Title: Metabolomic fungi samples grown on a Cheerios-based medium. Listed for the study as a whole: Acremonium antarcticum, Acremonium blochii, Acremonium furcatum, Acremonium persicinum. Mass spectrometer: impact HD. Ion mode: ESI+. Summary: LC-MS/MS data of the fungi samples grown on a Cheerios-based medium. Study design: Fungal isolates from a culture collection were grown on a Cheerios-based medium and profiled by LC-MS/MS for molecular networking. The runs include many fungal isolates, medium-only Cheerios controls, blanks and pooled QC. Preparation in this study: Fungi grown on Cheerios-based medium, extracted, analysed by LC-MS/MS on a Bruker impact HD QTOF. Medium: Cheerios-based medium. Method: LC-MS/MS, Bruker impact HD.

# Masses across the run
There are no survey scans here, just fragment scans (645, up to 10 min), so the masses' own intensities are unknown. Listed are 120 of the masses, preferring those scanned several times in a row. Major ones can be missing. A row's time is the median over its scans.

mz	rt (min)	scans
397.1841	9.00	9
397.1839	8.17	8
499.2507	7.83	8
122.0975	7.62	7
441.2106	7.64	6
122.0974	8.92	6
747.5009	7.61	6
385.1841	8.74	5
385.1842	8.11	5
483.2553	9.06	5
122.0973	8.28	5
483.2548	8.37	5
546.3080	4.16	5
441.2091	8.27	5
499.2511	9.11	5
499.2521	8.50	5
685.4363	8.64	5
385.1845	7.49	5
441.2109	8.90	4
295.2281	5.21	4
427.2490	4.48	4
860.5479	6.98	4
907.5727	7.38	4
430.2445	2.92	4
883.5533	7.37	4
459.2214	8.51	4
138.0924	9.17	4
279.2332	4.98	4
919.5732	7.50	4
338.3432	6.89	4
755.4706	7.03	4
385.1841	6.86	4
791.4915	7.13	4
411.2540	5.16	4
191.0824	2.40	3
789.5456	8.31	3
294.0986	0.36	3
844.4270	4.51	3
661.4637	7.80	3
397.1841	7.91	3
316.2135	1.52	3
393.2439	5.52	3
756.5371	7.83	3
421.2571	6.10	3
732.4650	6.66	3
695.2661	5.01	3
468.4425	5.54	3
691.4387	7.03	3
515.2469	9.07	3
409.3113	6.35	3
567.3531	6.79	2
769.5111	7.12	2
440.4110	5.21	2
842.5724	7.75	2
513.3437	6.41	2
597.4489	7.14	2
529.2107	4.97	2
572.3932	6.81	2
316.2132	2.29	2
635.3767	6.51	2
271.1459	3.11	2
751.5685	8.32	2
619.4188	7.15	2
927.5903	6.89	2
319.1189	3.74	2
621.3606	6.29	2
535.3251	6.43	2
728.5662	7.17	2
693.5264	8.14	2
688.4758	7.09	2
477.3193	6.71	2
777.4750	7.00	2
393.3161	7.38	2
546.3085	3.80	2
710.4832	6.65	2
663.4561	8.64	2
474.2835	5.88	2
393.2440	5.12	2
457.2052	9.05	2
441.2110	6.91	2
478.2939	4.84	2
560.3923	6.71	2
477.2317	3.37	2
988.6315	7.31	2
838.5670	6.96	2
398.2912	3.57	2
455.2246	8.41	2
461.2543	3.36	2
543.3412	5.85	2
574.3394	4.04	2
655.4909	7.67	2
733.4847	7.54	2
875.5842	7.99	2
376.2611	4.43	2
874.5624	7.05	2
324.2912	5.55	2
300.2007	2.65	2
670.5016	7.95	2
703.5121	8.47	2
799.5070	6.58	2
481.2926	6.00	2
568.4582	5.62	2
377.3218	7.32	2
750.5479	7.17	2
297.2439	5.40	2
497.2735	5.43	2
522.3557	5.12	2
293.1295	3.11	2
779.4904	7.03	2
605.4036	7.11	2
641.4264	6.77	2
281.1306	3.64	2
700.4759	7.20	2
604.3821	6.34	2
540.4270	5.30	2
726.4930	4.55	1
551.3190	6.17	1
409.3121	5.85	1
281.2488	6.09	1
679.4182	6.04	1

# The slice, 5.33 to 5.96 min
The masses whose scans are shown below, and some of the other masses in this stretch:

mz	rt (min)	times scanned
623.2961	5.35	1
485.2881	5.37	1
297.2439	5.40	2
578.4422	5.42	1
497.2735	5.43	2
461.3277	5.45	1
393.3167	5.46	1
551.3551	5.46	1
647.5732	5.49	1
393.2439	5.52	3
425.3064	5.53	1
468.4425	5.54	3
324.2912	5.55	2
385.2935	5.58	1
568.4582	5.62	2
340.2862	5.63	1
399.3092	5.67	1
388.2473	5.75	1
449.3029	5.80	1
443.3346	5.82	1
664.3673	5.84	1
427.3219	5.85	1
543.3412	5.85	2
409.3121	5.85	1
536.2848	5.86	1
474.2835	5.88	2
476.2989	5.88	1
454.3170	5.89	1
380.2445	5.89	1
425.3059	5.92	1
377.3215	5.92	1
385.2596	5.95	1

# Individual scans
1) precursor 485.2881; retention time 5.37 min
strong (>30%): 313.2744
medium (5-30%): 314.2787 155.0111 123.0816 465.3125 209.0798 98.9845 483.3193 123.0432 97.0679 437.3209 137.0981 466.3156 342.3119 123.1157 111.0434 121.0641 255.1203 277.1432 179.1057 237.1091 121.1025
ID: Likely the lipid LPG 16:0 (C22H45O9P, [M+H]+). Confidence 0.76.
Peaks:
  98.9845 H4O4P+
  121.1025 C9H13+
  123.0816 C8H11O+
  137.0981 C9H13O+
  155.0111 C3H8O5P+
  313.2744 C19H37O3+ loss of C3H9O6P

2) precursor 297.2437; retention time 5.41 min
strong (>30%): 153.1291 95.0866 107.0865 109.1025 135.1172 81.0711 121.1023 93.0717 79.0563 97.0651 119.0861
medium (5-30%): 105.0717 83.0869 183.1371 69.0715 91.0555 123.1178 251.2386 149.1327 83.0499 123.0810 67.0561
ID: Tentatively the lipid FA 18:2;O (C18H32O3, [M+H]+). Confidence 0.52.
Peaks:
  69.0715 C5H9+
  81.0711 C6H9+
  83.0499 C5H7O+
  83.0869 C6H11+
  91.0555 C7H7+
  93.0717 C7H9+
  95.0866 C7H11+
  97.0651 C6H9O+
  105.0717 C8H9+
  107.0865 C8H11+ loss of C10H22O3
  109.1025 C8H13+ loss of C10H20O3
  119.0861 C9H11+
  121.1023 C9H13+ loss of C9H20O3
  123.0810 C8H11O+ loss of C10H22O2
  123.1178 C9H15+ loss of C9H18O3
  135.1172 C10H15+ loss of C8H18O3
  149.1327 C11H17+ loss of C7H16O3
  153.1291 C10H17O+ loss of C8H16O2
  251.2386 C17H31O+ loss of CH2O2

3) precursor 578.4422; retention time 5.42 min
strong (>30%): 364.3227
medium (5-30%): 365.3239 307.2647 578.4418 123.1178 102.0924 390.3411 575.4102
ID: Ion formula probably C34H60NO6+. Confidence 0.50.
Peaks:
  102.0924 C5H12NO+
  123.1178 C9H15+
  307.2647 C20H35O2+
  364.3227 C23H42NO2+
  390.3411 C25H44NO2+ loss of C9H16O4
  578.4418 precursor

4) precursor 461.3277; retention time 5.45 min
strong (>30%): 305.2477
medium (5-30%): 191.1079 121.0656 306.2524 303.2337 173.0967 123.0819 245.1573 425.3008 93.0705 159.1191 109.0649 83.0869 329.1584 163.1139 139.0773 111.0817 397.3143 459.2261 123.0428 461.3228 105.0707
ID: Ion formula probably C28H45O5+. Confidence 0.80.
Peaks:
  83.0869 C6H11+
  93.0705 C7H9+
  105.0707 C8H9+
  109.0649 C7H9O+
  111.0817 C7H11O+
  121.0656 C8H9O+
  123.0819 C8H11O+
  139.0773 C8H11O2+
  159.1191 C12H15+
  163.1139 C11H15O+
  173.0967 C12H13O+
  191.1079 C12H15O2+
  245.1573 C16H21O2+
  303.2337 C20H31O2+ loss of C8H14O3
  305.2477 C20H33O2+ loss of C8H12O3
  397.3143 C27H41O2+ loss of CH2O2 + H2O

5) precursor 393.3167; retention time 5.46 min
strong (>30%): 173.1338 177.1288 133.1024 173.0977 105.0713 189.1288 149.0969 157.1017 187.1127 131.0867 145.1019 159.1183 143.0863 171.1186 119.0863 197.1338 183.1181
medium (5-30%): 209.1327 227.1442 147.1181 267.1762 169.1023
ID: Ion formula probably C28H41O+. Confidence 0.66.
Peaks:
  105.0713 C8H9+
  119.0863 C9H11+
  131.0867 C10H11+
  133.1024 C10H13+
  143.0863 C11H11+
  145.1019 C11H13+
  147.1181 C11H15+
  149.0969 C10H13O+
  157.1017 C12H13+
  159.1183 C12H15+
  169.1023 C13H13+
  171.1186 C13H15+
  173.0977 C12H13O+
  173.1338 C13H17+
  177.1288 C12H17O+
  183.1181 C14H15+
  187.1127 C13H15O+
  189.1288 C13H17O+
  197.1338 C15H17+ loss of C13H24O
  209.1327 C16H17+ loss of C12H24O
  227.1442 C16H19O+ loss of C12H22
  267.1762 C19H23O+ loss of C9H18

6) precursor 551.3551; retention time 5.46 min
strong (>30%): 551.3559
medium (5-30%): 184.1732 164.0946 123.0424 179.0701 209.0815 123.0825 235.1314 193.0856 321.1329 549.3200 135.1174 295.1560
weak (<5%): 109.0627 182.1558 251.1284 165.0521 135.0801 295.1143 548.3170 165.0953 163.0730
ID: By mass alone: 135.1174 C10H15+, 123.0825 C8H11O+. No confident formula. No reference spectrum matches.

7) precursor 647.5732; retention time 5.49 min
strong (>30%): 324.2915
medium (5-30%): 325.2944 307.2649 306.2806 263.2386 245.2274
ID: Ion formula probably C40H75N2O4+. Confidence 0.62.
Peaks:
  245.2274 C18H29+
  263.2386 C18H31O+
  306.2806 C20H36NO+
  307.2649 C20H35O2+
  324.2915 C20H38NO2+

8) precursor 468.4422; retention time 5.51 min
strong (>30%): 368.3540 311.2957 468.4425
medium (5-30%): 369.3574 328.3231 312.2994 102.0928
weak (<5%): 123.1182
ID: Tentatively CCCCCCCCCCCCCCCCCC(=O)OCCN1C(C)(C)CC(O)CC1(C)C or a related isomer (C29H57NO3, [M+H]+). Confidence 0.63. Likely class: Fatty Acyls.
Peaks:
  102.0928 C5H12NO+
  123.1182 C9H15+
  311.2957 C20H39O2+ loss of C9H19NO
  328.3231 C20H42NO2+ loss of C9H16O
  368.3540 C23H46NO2+ loss of C6H12O
  468.4425 precursor

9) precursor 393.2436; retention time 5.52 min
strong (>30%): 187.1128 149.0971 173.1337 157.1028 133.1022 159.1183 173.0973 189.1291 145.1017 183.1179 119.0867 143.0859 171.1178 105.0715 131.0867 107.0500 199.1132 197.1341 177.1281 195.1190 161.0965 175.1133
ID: Level 4: C26H33O3+.
Peaks:
  105.0715 C8H9+
  107.0500 C7H7O+
  119.0867 C9H11+
  131.0867 C10H11+
  133.1022 C10H13+
  143.0859 C11H11+
  145.1017 C11H13+
  149.0971 C10H13O+
  157.1028 C12H13+
  159.1183 C12H15+
  161.0965 C11H13O+
  171.1178 C13H15+
  173.0973 C12H13O+
  173.1337 C13H17+
  175.1133 C12H15O+
  177.1281 C12H17O+
  183.1179 C14H15+
  187.1128 C13H15O+
  189.1291 C13H17O+
  195.1190 C15H15+ loss of C11H18O3
  197.1341 C15H17+ loss of C11H16O3
  199.1132 C14H15O+ loss of C12H18O2

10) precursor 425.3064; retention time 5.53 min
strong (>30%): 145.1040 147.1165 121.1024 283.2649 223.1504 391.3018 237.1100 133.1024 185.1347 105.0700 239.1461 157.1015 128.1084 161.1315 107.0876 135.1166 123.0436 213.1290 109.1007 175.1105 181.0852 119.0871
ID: Ion formula probably C28H41O3+.

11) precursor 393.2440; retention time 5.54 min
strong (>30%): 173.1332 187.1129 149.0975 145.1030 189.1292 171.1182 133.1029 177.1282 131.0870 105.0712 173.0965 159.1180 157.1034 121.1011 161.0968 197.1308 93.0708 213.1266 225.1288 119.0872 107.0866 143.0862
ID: Ion formula probably C26H33O3+. May be an in-source fragment. Confidence 0.57.
Peaks:
  93.0708 C7H9+
  105.0712 C8H9+
  107.0866 C8H11+
  119.0872 C9H11+
  121.1011 C9H13+
  131.0870 C10H11+
  133.1029 C10H13+
  143.0862 C11H11+
  145.1030 C11H13+
  149.0975 C10H13O+
  157.1034 C12H13+
  159.1180 C12H15+
  161.0968 C11H13O+
  171.1182 C13H15+
  173.0965 C12H13O+
  173.1332 C13H17+
  177.1282 C12H17O+
  187.1129 C13H15O+
  189.1292 C13H17O+
  225.1288 C16H17O+ loss of C10H16O2

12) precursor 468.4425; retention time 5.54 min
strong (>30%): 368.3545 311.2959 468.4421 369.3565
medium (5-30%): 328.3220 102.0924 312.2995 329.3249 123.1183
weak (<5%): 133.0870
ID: Tentatively CCCCCCCCCCCCCCCCCC(=O)OCCN1C(C)(C)CC(O)CC1(C)C or a related isomer (C29H57NO3, [M+H]+). Confidence 0.62. Likely class: Fatty Acyls.
Peaks:
  102.0924 C5H12NO+
  123.1183 C9H15+
  311.2959 C20H39O2+ loss of C9H19NO
  328.3220 C20H42NO2+ loss of C9H16O
  368.3545 C23H46NO2+ loss of C6H12O
  468.4421 precursor

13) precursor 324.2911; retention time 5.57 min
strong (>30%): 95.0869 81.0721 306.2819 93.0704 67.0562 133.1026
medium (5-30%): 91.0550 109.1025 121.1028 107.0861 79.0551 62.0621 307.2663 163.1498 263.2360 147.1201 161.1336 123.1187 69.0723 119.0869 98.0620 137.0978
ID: C20H38NO2+; most likely C20H37NO2 as [M+H]+. No structure assigned. Confidence 0.96.
Peaks:
  79.0551 C6H7+
  91.0550 C7H7+
  93.0704 C7H9+
  95.0869 C7H11+
  107.0861 C8H11+
  109.1025 C8H13+
  119.0869 C9H11+
  121.1028 C9H13+
  123.1187 C9H15+
  133.1026 C10H13+
  137.0978 C9H13O+ loss of C11H25NO
  161.1336 C12H17+
  163.1498 C12H19+ loss of C8H19NO2
  306.2819 C20H36NO+ loss of H2O
  307.2663 C20H35O2+ loss of NH3

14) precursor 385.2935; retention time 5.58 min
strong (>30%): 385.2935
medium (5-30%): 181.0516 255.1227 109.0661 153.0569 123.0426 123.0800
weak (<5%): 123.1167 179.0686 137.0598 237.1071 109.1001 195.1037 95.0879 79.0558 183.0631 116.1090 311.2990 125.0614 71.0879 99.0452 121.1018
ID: By mass alone: 125.0614 C7H9O2+, 121.1018 C9H13+, 116.1090 C6H14NO+, 79.0558 C6H7+. No confident formula. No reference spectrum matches.

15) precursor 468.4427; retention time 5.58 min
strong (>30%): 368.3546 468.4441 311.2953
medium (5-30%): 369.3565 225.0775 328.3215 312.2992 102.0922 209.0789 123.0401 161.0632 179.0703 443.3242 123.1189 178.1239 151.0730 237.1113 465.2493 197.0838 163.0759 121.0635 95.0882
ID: Ion formula probably C29H58NO3+. Confidence 0.80.
Peaks:
  102.0922 C5H12NO+
  123.1189 C9H15+
  178.1239 C11H16NO+
  311.2953 C20H39O2+ loss of C9H19NO
  328.3215 C20H42NO2+ loss of C9H16O
  368.3546 C23H46NO2+ loss of C6H12O
  468.4441 precursor
Ranked candidates for C29H57NO3 [M+H]+:
  CCCCCCCCCCCCCCCCCC(=O)OCCN1C(C)(C)CC(O)CC1(C)C: 0.23
  CCCCCCCCCCCCCCCCCCOC(=O)CN1C(C)(C)CC(O)CC1(C)C: 0.03
  something else: 0.74

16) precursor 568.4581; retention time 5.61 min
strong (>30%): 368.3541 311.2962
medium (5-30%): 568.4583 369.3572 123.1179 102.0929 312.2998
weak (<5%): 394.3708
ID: C33H62NO6+; most likely C33H61NO6 as [M+H]+. No structure assigned. Confidence 0.85.
Peaks:
  102.0929 C5H12NO+
  123.1179 C9H15+
  311.2962 C20H39O2+
  368.3541 C23H46NO2+
  394.3708 C25H48NO2+ loss of C8H14O4
  568.4583 precursor
Ranked candidates for C33H61NO6 [M+H]+:
  CCCCCCCCCCCCCCCCCC(=O)OCCN1C(C)(C)CC(OC(=O)CCC(=O)O)CC1(C)C (in silico): 0.21
  something else: 0.79

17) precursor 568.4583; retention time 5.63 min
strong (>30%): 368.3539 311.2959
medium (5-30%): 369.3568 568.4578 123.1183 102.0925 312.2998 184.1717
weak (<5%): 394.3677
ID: C33H62NO6+; most likely C33H61NO6 as [M+H]+. No structure assigned. Confidence 0.85.
Peaks:
  102.0925 C5H12NO+
  123.1183 C9H15+
  184.1717 C11H22NO+
  311.2959 C20H39O2+
  368.3539 C23H46NO2+
  568.4578 precursor
Ranked candidates for C33H61NO6 [M+H]+:
  CCCCCCCCCCCCCCCCCC(=O)OCCN1C(C)(C)CC(OC(=O)CCC(=O)O)CC1(C)C (in silico): 0.21
  something else: 0.79

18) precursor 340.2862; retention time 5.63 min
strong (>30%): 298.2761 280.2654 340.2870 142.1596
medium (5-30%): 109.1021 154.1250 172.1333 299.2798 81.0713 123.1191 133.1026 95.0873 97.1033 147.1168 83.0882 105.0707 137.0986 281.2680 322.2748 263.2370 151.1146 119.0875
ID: C20H38NO3+; most likely C20H37NO3 as [M+H]+. No structure assigned. Confidence 0.77. Likely class: Fatty Acyls.
Peaks:
  81.0713 C6H9+
  95.0873 C7H11+
  105.0707 C8H9+
  109.1021 C8H13+
  119.0875 C9H11+
  133.1026 C10H13+
  142.1596 C9H20N+ loss of C11H18O3
  147.1168 C11H15+
  154.1250 C9H16NO+ loss of C11H22O2
  172.1333 C9H18NO2+ loss of C11H20O
  263.2370 C18H31O+ loss of C2H7NO2
  280.2654 C18H34NO+ loss of C2H4O2
  298.2761 C18H36NO2+ loss of C2H2O
  322.2748 C20H36NO2+ loss of H2O
  340.2870 precursor

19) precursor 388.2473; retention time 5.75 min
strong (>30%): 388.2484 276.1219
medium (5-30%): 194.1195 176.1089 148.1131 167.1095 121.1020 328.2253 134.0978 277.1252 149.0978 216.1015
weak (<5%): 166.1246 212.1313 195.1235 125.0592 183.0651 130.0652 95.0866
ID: Precursor loses C2H4O2 to 328.2253. By mass alone: 166.1246 C10H16NO+, 149.0978 C10H13O+, 148.1131 C10H14N+, 134.0978 C9H12N+, 121.1020 C9H13+. No confident formula. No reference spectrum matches.

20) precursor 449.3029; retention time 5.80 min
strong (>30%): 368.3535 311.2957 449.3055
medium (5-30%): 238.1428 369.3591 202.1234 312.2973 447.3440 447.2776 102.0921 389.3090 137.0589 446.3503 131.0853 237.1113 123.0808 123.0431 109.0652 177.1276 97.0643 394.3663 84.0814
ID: Ion formula probably C28H42NaO3+. This ion alone may not settle the call. Much of the strong signal is not assigned to this ion.

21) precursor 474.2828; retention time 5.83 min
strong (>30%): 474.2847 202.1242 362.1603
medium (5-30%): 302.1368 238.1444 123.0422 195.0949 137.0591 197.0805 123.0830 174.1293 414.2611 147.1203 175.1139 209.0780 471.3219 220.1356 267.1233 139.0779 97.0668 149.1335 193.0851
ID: Precursor loses C2H4O2 to 414.2611. By mass alone: 174.1293 C12H16N+, 149.1335 C11H17+. No confident formula. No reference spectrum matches.

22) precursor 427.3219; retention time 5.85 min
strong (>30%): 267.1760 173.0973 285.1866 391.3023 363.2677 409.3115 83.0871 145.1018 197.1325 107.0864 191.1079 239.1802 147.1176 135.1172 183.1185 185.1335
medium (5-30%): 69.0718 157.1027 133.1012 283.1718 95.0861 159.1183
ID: The ion is C28H43O3+. Confidence 0.99. Likely class: Steroids and steroid derivatives.
Peaks:
  83.0871 C6H11+
  95.0861 C7H11+
  107.0864 C8H11+
  133.1012 C10H13+
  135.1172 C10H15+
  145.1018 C11H13+
  147.1176 C11H15+
  157.1027 C12H13+
  159.1183 C12H15+
  173.0973 C12H13O+
  183.1185 C14H15+
  185.1335 C14H17+
  191.1079 C12H15O2+
  197.1325 C15H17+
  239.1802 C18H23+ loss of C10H20O3
  267.1760 C19H23O+ loss of C9H20O2
  283.1718 C19H23O2+ loss of C9H20O
  285.1866 C19H25O2+ loss of C9H18O
  391.3023 C28H39O+ loss of 2 H2O
  409.3115 C28H41O2+ loss of H2O

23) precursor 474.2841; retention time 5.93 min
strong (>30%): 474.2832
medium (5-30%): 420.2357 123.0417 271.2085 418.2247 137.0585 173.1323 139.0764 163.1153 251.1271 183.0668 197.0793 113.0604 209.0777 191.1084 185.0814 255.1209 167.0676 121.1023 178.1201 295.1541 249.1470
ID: Precursor loses C4H8 to 418.2247. By mass alone: 121.1023 C9H13+. No confident formula. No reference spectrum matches.

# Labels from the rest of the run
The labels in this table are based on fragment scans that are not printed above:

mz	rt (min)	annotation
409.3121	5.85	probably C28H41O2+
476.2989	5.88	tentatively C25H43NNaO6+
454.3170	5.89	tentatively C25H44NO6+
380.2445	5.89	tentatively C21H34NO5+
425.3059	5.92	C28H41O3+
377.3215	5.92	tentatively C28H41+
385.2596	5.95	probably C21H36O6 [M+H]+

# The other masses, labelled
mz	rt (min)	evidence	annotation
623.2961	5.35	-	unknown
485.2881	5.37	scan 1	likely LPG 16:0, C22H45O9P [M+H]+
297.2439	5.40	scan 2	tentatively FA 18:2;O, C18H32O3 [M+H]+
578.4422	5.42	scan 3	tentatively C34H60NO6+
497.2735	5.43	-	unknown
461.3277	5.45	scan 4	tentatively C28H45O5+
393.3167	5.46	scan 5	tentatively C28H41O+
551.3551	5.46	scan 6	unknown
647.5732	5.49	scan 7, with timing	probably [2M+H]+ of the molecule that gives 324.2912 (C20H37NO2)
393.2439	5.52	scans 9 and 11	C26H33O3+
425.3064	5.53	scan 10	tentatively C28H41O3+
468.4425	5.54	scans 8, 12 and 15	tentatively CCCCCCCCCCCCCCCCCC(=O)OCCN1C(C)(C)CC(O)CC1(C)C or an isomer, C29H57NO3 [M+H]+, usually a lab contaminant
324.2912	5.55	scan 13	probably C20H37NO2 [M+H]+
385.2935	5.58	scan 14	unknown
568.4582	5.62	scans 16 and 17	probably C33H61NO6 [M+H]+
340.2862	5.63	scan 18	probably C20H37NO3 [M+H]+
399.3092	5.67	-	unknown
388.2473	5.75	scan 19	unknown
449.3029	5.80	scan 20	tentatively C28H42NaO3+ (the spectrum may be mixed)
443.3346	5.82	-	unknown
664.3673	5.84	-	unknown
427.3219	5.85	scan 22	C28H43O3+
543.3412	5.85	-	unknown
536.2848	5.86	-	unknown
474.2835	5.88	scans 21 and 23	unknown

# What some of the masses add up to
- At 5.55 min, 2 masses probably come from one molecule, C20H37NO2: 324.2912 [M+H]+ and 647.5732 [2M+H]+.